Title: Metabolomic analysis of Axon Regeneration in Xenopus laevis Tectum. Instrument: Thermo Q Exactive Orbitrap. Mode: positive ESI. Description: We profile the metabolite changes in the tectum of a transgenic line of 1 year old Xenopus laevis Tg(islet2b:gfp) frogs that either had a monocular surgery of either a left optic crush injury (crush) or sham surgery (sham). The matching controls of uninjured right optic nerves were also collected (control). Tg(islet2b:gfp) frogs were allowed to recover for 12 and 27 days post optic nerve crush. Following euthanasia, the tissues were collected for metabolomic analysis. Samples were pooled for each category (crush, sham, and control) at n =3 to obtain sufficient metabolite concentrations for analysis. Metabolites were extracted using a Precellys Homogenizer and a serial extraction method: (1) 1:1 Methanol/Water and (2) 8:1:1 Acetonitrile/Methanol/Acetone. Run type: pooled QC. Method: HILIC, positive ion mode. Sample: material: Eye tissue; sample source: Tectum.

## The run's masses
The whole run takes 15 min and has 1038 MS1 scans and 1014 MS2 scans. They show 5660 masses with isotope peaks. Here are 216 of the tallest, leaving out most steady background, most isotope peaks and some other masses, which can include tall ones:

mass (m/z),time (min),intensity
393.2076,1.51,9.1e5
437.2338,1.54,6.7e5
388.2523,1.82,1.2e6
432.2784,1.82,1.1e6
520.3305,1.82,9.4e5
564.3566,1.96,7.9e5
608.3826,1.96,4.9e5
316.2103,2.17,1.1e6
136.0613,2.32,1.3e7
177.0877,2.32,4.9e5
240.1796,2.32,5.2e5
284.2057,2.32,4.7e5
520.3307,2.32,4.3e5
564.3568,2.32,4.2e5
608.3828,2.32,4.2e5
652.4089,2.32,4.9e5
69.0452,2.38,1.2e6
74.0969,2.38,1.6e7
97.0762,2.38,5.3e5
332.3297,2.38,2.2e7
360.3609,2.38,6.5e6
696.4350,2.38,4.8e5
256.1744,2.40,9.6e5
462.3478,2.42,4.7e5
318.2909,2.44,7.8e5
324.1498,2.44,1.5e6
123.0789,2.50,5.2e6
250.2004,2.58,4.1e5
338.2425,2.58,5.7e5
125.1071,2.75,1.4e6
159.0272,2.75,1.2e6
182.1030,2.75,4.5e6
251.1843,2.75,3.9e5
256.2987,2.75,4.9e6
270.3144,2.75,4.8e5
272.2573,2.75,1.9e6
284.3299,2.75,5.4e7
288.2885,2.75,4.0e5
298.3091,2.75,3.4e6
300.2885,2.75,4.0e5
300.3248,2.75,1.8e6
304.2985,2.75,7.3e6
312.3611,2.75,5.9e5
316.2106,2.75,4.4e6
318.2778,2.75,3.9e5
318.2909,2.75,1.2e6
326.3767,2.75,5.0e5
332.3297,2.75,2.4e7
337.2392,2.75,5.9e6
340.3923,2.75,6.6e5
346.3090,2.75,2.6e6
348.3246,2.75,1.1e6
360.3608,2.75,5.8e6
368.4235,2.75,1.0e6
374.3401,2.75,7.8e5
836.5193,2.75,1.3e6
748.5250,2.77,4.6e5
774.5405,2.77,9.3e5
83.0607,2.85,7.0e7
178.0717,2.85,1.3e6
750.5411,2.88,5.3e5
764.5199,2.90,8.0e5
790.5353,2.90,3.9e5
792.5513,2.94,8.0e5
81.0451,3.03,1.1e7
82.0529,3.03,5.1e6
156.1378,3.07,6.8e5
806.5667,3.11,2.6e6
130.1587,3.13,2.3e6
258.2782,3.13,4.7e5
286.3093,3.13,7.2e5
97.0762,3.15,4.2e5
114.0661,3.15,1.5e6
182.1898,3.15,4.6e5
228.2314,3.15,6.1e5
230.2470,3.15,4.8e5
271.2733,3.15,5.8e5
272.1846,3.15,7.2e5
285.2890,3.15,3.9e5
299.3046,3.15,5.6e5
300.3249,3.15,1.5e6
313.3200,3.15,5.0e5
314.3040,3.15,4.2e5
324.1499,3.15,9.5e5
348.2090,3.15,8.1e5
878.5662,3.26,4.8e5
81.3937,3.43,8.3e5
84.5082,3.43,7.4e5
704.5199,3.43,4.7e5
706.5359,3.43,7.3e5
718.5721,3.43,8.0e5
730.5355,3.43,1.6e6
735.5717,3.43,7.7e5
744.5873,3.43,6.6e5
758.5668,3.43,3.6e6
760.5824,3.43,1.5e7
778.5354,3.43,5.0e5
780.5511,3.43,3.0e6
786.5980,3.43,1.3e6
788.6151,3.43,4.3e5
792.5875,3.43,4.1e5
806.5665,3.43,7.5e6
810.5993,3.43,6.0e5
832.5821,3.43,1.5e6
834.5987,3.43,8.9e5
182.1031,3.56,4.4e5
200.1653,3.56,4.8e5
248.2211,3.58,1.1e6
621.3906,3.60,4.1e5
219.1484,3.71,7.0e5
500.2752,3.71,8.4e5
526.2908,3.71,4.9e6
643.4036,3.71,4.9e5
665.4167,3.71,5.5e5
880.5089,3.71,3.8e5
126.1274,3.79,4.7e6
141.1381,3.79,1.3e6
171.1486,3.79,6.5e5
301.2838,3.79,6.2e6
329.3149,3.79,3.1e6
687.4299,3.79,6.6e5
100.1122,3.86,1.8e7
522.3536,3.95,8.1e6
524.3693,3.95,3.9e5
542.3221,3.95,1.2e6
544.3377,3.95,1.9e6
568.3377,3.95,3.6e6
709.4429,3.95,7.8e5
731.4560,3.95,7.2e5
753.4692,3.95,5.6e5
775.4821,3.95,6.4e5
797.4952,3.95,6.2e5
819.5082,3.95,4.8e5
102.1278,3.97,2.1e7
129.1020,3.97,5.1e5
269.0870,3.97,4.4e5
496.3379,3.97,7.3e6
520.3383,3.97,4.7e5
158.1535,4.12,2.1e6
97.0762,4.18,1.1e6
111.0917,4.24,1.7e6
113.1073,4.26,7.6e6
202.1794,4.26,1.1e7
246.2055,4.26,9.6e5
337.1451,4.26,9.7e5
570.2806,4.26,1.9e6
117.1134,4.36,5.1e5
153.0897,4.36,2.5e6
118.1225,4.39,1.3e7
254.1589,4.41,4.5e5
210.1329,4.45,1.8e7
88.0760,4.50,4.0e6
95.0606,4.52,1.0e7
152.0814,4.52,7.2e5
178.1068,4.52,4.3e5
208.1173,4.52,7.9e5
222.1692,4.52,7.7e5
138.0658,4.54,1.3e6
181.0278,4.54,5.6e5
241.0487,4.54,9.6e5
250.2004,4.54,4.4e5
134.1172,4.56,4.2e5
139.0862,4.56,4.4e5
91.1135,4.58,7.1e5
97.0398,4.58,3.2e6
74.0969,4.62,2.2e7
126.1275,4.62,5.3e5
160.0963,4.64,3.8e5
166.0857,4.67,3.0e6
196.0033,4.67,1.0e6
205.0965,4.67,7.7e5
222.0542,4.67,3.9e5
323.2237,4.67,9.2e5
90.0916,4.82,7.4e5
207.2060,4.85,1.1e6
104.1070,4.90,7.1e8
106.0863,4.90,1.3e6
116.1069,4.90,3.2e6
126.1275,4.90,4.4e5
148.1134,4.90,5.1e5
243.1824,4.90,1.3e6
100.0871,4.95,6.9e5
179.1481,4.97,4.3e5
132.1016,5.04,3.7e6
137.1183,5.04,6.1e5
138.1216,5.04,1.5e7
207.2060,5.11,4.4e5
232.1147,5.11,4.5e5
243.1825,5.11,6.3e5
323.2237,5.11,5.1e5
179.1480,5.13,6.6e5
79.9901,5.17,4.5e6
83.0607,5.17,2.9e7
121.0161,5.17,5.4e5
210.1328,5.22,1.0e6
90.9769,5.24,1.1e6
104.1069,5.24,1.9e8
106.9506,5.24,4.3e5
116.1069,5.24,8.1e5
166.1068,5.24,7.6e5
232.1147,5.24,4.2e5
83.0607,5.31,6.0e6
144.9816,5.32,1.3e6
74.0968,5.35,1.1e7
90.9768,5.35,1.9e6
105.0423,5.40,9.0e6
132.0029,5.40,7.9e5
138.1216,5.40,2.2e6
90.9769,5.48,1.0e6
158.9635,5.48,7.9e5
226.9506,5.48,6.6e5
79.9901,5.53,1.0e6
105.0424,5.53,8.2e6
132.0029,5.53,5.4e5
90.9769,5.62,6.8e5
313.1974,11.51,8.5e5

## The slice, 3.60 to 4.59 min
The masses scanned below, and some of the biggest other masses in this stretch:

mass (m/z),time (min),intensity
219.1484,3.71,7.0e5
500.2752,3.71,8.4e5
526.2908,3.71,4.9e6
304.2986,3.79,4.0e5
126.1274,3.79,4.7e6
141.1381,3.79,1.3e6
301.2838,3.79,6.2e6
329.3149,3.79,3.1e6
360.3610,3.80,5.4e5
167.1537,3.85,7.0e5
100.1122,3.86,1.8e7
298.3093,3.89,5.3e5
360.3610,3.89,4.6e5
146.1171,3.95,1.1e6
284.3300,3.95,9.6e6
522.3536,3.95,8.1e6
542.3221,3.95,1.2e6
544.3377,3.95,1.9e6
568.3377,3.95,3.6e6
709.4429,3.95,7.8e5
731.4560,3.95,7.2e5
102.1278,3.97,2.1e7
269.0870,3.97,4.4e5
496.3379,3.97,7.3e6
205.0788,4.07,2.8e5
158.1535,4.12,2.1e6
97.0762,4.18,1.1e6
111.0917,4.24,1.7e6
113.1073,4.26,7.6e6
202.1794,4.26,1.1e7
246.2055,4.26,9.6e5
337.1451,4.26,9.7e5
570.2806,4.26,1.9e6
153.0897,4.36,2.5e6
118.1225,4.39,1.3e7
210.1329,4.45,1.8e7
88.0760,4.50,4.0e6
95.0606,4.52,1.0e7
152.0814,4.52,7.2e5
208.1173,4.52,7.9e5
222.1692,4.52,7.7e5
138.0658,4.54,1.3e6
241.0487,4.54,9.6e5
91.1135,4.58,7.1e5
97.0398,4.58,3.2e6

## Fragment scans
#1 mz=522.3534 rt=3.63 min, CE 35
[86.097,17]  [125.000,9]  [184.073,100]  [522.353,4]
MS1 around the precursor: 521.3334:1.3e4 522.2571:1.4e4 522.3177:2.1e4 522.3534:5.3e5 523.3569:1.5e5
Level 3: LPC 18:1 | C26H52NO7P | [M+H]+.
Peaks:
  86.097: C5H12N+
  125.000: C2H6O4P+
  184.073: C5H15NO4P+
  522.353: C26H53NO7P+ (precursor)

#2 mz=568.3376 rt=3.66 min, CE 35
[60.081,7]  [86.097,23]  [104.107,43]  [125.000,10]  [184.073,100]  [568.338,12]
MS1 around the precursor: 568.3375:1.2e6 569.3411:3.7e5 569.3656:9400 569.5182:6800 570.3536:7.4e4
LPC 22:6, C30H50NO7P, [M+H]+; lysophosphatidylcholine by its class-specific fragments.
Peaks:
  60.081: C3H10N+
  86.097: C5H12N+
  104.107: C5H14NO+
  125.000: C2H6O4P+
  184.073: C5H15NO4P+
  568.338: C30H51NO7P+ (precursor)

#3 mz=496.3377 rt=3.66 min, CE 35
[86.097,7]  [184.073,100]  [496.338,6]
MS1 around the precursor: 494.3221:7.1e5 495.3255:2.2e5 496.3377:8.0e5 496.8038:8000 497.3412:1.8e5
lysophosphatidylcholine; LPC 16:0; C24H50NO7P; [M+H]+. Branching and the place of the chain on the backbone are not determined.
Peaks:
  86.097: C5H12N+
  184.073: C5H15NO4P+
  496.338: C24H51NO7P+ (precursor)

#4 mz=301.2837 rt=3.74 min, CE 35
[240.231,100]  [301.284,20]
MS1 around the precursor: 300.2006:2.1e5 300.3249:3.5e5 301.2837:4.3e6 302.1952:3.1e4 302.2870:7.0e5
Likely lauramidopropyl dimethylamine oxide, CCCCCCCCCCCC(=O)NCCC[N+](C)(C)[O-] or a close isomer (C17H36N2O2, [M+H]+). Likely class: Fatty Acyls.
Peaks:
  240.231: C15H30NO+
  301.284: C17H37N2O2+ (precursor)

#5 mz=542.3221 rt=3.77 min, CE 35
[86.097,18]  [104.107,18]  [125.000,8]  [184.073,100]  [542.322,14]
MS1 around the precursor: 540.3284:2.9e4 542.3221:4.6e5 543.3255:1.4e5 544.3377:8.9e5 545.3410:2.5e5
Level 3: LPC 20:5 | C28H48NO7P | [M+H]+. Double-bond position and branching are not determined.
Peaks:
  86.097: C5H12N+
  104.107: C5H14NO+
  125.000: C2H6O4P+
  184.073: C5H15NO4P+
  542.322: C28H49NO7P+ (precursor)

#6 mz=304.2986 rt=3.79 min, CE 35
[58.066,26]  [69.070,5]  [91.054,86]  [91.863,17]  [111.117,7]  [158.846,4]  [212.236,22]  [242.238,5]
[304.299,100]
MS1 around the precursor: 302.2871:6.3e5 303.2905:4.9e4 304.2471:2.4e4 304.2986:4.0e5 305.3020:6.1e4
Benzododecinium, CCCCCCCCCCCC[N+](C)(C)Cc1ccccc1 or a close isomer (C21H38N, [M]+). Likely class: Benzene and substituted derivatives.
Peaks:
  58.066: C3H8N+
  69.070: C5H9+
  91.054: C7H7+
  111.117: C8H15+
  212.236: C14H30N+
  304.299: C21H38N+ (precursor)

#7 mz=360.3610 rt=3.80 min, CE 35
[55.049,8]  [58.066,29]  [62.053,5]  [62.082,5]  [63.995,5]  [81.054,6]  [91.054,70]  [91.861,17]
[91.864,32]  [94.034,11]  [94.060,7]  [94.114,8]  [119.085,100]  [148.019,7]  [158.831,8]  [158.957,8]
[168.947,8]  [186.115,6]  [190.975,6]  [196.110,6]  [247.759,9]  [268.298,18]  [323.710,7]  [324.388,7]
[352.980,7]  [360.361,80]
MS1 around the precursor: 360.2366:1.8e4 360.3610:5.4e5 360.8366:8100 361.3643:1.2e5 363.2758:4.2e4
The ion is C25H46N+.
Peaks:
  58.066: C3H8N+
  91.054: C7H7+
  119.085: C9H11+
  360.361: C25H46N+ (precursor)

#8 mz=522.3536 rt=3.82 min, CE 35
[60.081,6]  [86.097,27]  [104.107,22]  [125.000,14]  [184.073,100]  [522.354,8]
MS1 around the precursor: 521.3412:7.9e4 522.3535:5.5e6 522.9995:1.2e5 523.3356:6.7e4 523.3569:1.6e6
LPC 18:1, C26H52NO7P, [M+H]+; lysophosphatidylcholine by its class-specific fragments. Double-bond position and branching are not determined.
Peaks:
  60.081: C3H10N+
  86.097: C5H12N+
  104.107: C5H14NO+
  125.000: C2H6O4P+
  184.073: C5H15NO4P+
  522.354: C26H53NO7P+ (precursor)

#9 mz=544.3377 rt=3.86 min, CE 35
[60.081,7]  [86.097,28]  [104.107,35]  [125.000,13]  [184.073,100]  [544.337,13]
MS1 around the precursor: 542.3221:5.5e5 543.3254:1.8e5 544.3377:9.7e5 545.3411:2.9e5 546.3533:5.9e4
Tentatively the lipid LPC 20:4 (C28H50NO7P, [M+H]+).
Peaks:
  60.081: C3H10N+
  86.097: C5H12N+
  104.107: C5H14NO+
  125.000: C2H6O4P+
  184.073: C5H15NO4P+
  544.337: C28H51NO7P+ (precursor)

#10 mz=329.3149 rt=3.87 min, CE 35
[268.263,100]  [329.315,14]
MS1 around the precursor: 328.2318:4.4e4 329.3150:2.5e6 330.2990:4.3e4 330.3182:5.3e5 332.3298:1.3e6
Likely N,N-dimethyl-3-(tetradecanoylamino)propan-1-amine oxide, CCCCCCCCCCCCCC(=O)NCCC[N+](C)(C)[O-] or a close isomer (C19H40N2O2, [M+H]+).
Peaks:
  268.263: C17H34NO+
  329.315: C19H41N2O2+ (precursor)

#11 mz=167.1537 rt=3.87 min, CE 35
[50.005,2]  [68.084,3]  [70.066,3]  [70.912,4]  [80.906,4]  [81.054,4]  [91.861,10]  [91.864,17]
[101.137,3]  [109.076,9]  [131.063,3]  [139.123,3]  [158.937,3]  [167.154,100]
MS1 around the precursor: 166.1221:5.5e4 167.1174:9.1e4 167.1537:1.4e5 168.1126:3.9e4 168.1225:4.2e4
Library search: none. Formula: undetermined. Losses from the precursor: C2H4 to 139.123. Low-mass fragments fit 139.123 C8H15N2+, 109.076 C6H9N2+.

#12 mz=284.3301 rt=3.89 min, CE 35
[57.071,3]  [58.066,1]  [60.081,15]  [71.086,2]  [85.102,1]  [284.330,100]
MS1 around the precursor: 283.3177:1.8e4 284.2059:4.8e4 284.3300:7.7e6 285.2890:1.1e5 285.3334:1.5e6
C19H42N+; most likely C19H42N as [M]+. No structure assigned. Likely class: Organonitrogen compounds.
Ranked candidates for C19H42N [M]+:
  0.14 cetrimonium, CCCCCCCCCCCCCCCC[N+](C)(C)C
  0.86 something else
Peaks:
  57.071: C4H9+
  58.066: C3H8N+
  60.081: C3H10N+
  71.086: C5H11+
  85.102: C6H13+
  284.330: C19H42N+ (precursor)

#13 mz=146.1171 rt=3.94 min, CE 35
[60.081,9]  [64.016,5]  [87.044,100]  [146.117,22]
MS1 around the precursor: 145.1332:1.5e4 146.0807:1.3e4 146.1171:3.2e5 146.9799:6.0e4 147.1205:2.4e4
[M]+ of C7H16NO2; best candidate, uncertain: Acetylcholine, CC(=O)OCC[N+](C)(C)C. Likely class: Organonitrogen compounds.
Ranked candidates for C7H16NO2 [M]+:
  0.52 Acetylcholine, CC(=O)OCC[N+](C)(C)C
  0.05 Deoxycarnitine, C[N+](C)(C)CCCC(=O)O
  0.43 something else
Peaks:
  60.081: C3H10N+
  87.044: C4H7O2+
  146.117: C7H16NO2+ (precursor)

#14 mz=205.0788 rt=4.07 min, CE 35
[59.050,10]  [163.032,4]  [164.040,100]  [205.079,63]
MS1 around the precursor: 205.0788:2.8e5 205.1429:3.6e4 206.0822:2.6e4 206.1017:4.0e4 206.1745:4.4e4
Tentative composition C11H13N2S+. This spectrum alone may not be enough to confirm it.
Peaks:
  163.032: C8H7N2S+
  164.040: C8H8N2S+•
  205.079: C11H13N2S+ (precursor)

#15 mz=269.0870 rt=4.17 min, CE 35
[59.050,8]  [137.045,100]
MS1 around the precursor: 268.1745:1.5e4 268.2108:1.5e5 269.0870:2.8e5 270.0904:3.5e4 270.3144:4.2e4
[M+H]+ of C10H12N4O5; best candidate, uncertain: Inosine, O=c1nc[nH]c2c1ncn2C1OC(CO)C(O)C1O. Likely class: Purine nucleosides.
Ranked candidates for C10H12N4O5 [M+H]+:
  0.62 Inosine, O=c1nc[nH]c2c1ncn2C1OC(CO)C(O)C1O
  0.14 Allopurinol riboside, OCC1OC(n2ncc3c(O)ncnc32)C(O)C1O
  0.24 something else
Peaks:
  59.050: C3H7O+
  137.045: C5H5N4O+

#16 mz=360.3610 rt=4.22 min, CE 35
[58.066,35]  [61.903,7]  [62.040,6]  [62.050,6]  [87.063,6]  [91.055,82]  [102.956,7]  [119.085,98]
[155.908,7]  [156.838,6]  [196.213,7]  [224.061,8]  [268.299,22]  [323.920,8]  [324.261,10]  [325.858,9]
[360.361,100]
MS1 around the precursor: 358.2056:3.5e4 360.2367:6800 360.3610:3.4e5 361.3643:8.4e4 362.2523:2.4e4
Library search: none. Formula: undetermined. Low-mass fragments fit 119.085 C9H11+, 91.055 C7H7+. Often a marker: 91.055 (benzyl or tropylium); isomers are possible.

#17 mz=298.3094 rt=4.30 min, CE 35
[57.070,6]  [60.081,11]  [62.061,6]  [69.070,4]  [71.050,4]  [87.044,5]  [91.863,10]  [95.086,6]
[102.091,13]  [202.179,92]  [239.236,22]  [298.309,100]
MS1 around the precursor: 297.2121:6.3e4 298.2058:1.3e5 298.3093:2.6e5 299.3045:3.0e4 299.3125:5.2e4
The ion is C19H40NO+.

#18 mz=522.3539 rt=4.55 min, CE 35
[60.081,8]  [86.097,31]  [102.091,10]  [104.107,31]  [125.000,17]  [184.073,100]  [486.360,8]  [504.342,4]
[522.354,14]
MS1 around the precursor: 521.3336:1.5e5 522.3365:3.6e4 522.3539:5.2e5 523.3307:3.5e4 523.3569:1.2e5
LPC 18:1, C26H52NO7P, [M+H]+; lysophosphatidylcholine by its class-specific fragments.
Peaks:
  60.081: C3H10N+
  86.097: C5H12N+
  102.091: C5H12NO+
  104.107: C5H14NO+
  125.000: C2H6O4P+
  184.073: C5H15NO4P+
  522.354: C26H53NO7P+ (precursor)

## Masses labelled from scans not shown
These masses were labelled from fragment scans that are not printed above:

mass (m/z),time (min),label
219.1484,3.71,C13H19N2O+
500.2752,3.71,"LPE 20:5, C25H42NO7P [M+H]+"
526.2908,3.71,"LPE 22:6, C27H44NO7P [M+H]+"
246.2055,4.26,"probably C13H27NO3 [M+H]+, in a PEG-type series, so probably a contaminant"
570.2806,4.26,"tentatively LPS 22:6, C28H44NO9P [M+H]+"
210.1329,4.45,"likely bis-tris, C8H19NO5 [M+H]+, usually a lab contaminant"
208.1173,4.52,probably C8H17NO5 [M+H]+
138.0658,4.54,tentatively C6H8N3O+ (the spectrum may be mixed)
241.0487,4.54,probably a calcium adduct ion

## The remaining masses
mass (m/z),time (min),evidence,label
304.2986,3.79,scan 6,"Benzododecinium or an isomer, C21H38N [M]+, usually a lab contaminant"
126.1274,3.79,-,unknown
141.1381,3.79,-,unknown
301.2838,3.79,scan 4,"likely lauramidopropyl dimethylamine oxide or an isomer, C17H36N2O2 [M+H]+, usually a lab contaminant"
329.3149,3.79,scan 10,"likely N,N-dimethyl-3-(tetradecanoylamino)propan-1-amine oxide or an isomer, C19H40N2O2 [M+H]+, usually a lab contaminant"
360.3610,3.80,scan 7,C25H46N+
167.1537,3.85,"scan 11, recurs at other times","unknown (perhaps background, or a peak's tail)"
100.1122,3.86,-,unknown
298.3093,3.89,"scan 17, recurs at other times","probably C19H40NO+ (perhaps background, or a peak's tail)"
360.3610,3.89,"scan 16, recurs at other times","unknown (perhaps background, or a peak's tail)"
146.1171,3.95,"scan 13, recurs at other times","tentatively Acetylcholine, C7H16NO2 [M]+ (perhaps background, or a peak's tail)"
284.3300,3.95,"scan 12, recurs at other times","probably C19H42N [M]+ (perhaps background, or a peak's tail)"
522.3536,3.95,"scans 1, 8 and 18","LPC 18:1, C26H52NO7P [M+H]+"
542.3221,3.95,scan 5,"LPC 20:5, C28H48NO7P [M+H]+"
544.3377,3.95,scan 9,"tentatively LPC 20:4, C28H50NO7P [M+H]+"
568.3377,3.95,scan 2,"LPC 22:6, C30H50NO7P [M+H]+"
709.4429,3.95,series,"likely a PEG-type polymer or detergent, in a series 44.026 Da apart in neutral mass"
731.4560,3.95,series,"likely a PEG-type polymer or detergent, in a series 44.026 Da apart in neutral mass"
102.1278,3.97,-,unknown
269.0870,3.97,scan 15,"tentatively Inosine, C10H12N4O5 [M+H]+"
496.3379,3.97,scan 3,"LPC 16:0, C24H50NO7P [M+H]+"
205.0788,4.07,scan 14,tentatively C11H13N2S+
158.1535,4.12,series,"likely a PEG-type polymer or detergent, in a series 44.026 Da apart in neutral mass"
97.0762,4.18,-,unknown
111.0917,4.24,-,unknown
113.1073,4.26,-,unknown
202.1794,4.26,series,"likely a PEG-type polymer or detergent, in a series 44.026 Da apart in neutral mass"
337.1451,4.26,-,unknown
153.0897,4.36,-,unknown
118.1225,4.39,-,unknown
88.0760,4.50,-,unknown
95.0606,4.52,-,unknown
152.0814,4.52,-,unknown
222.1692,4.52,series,"likely a PEG-type polymer or detergent, in a series 44.026 Da apart in neutral mass"
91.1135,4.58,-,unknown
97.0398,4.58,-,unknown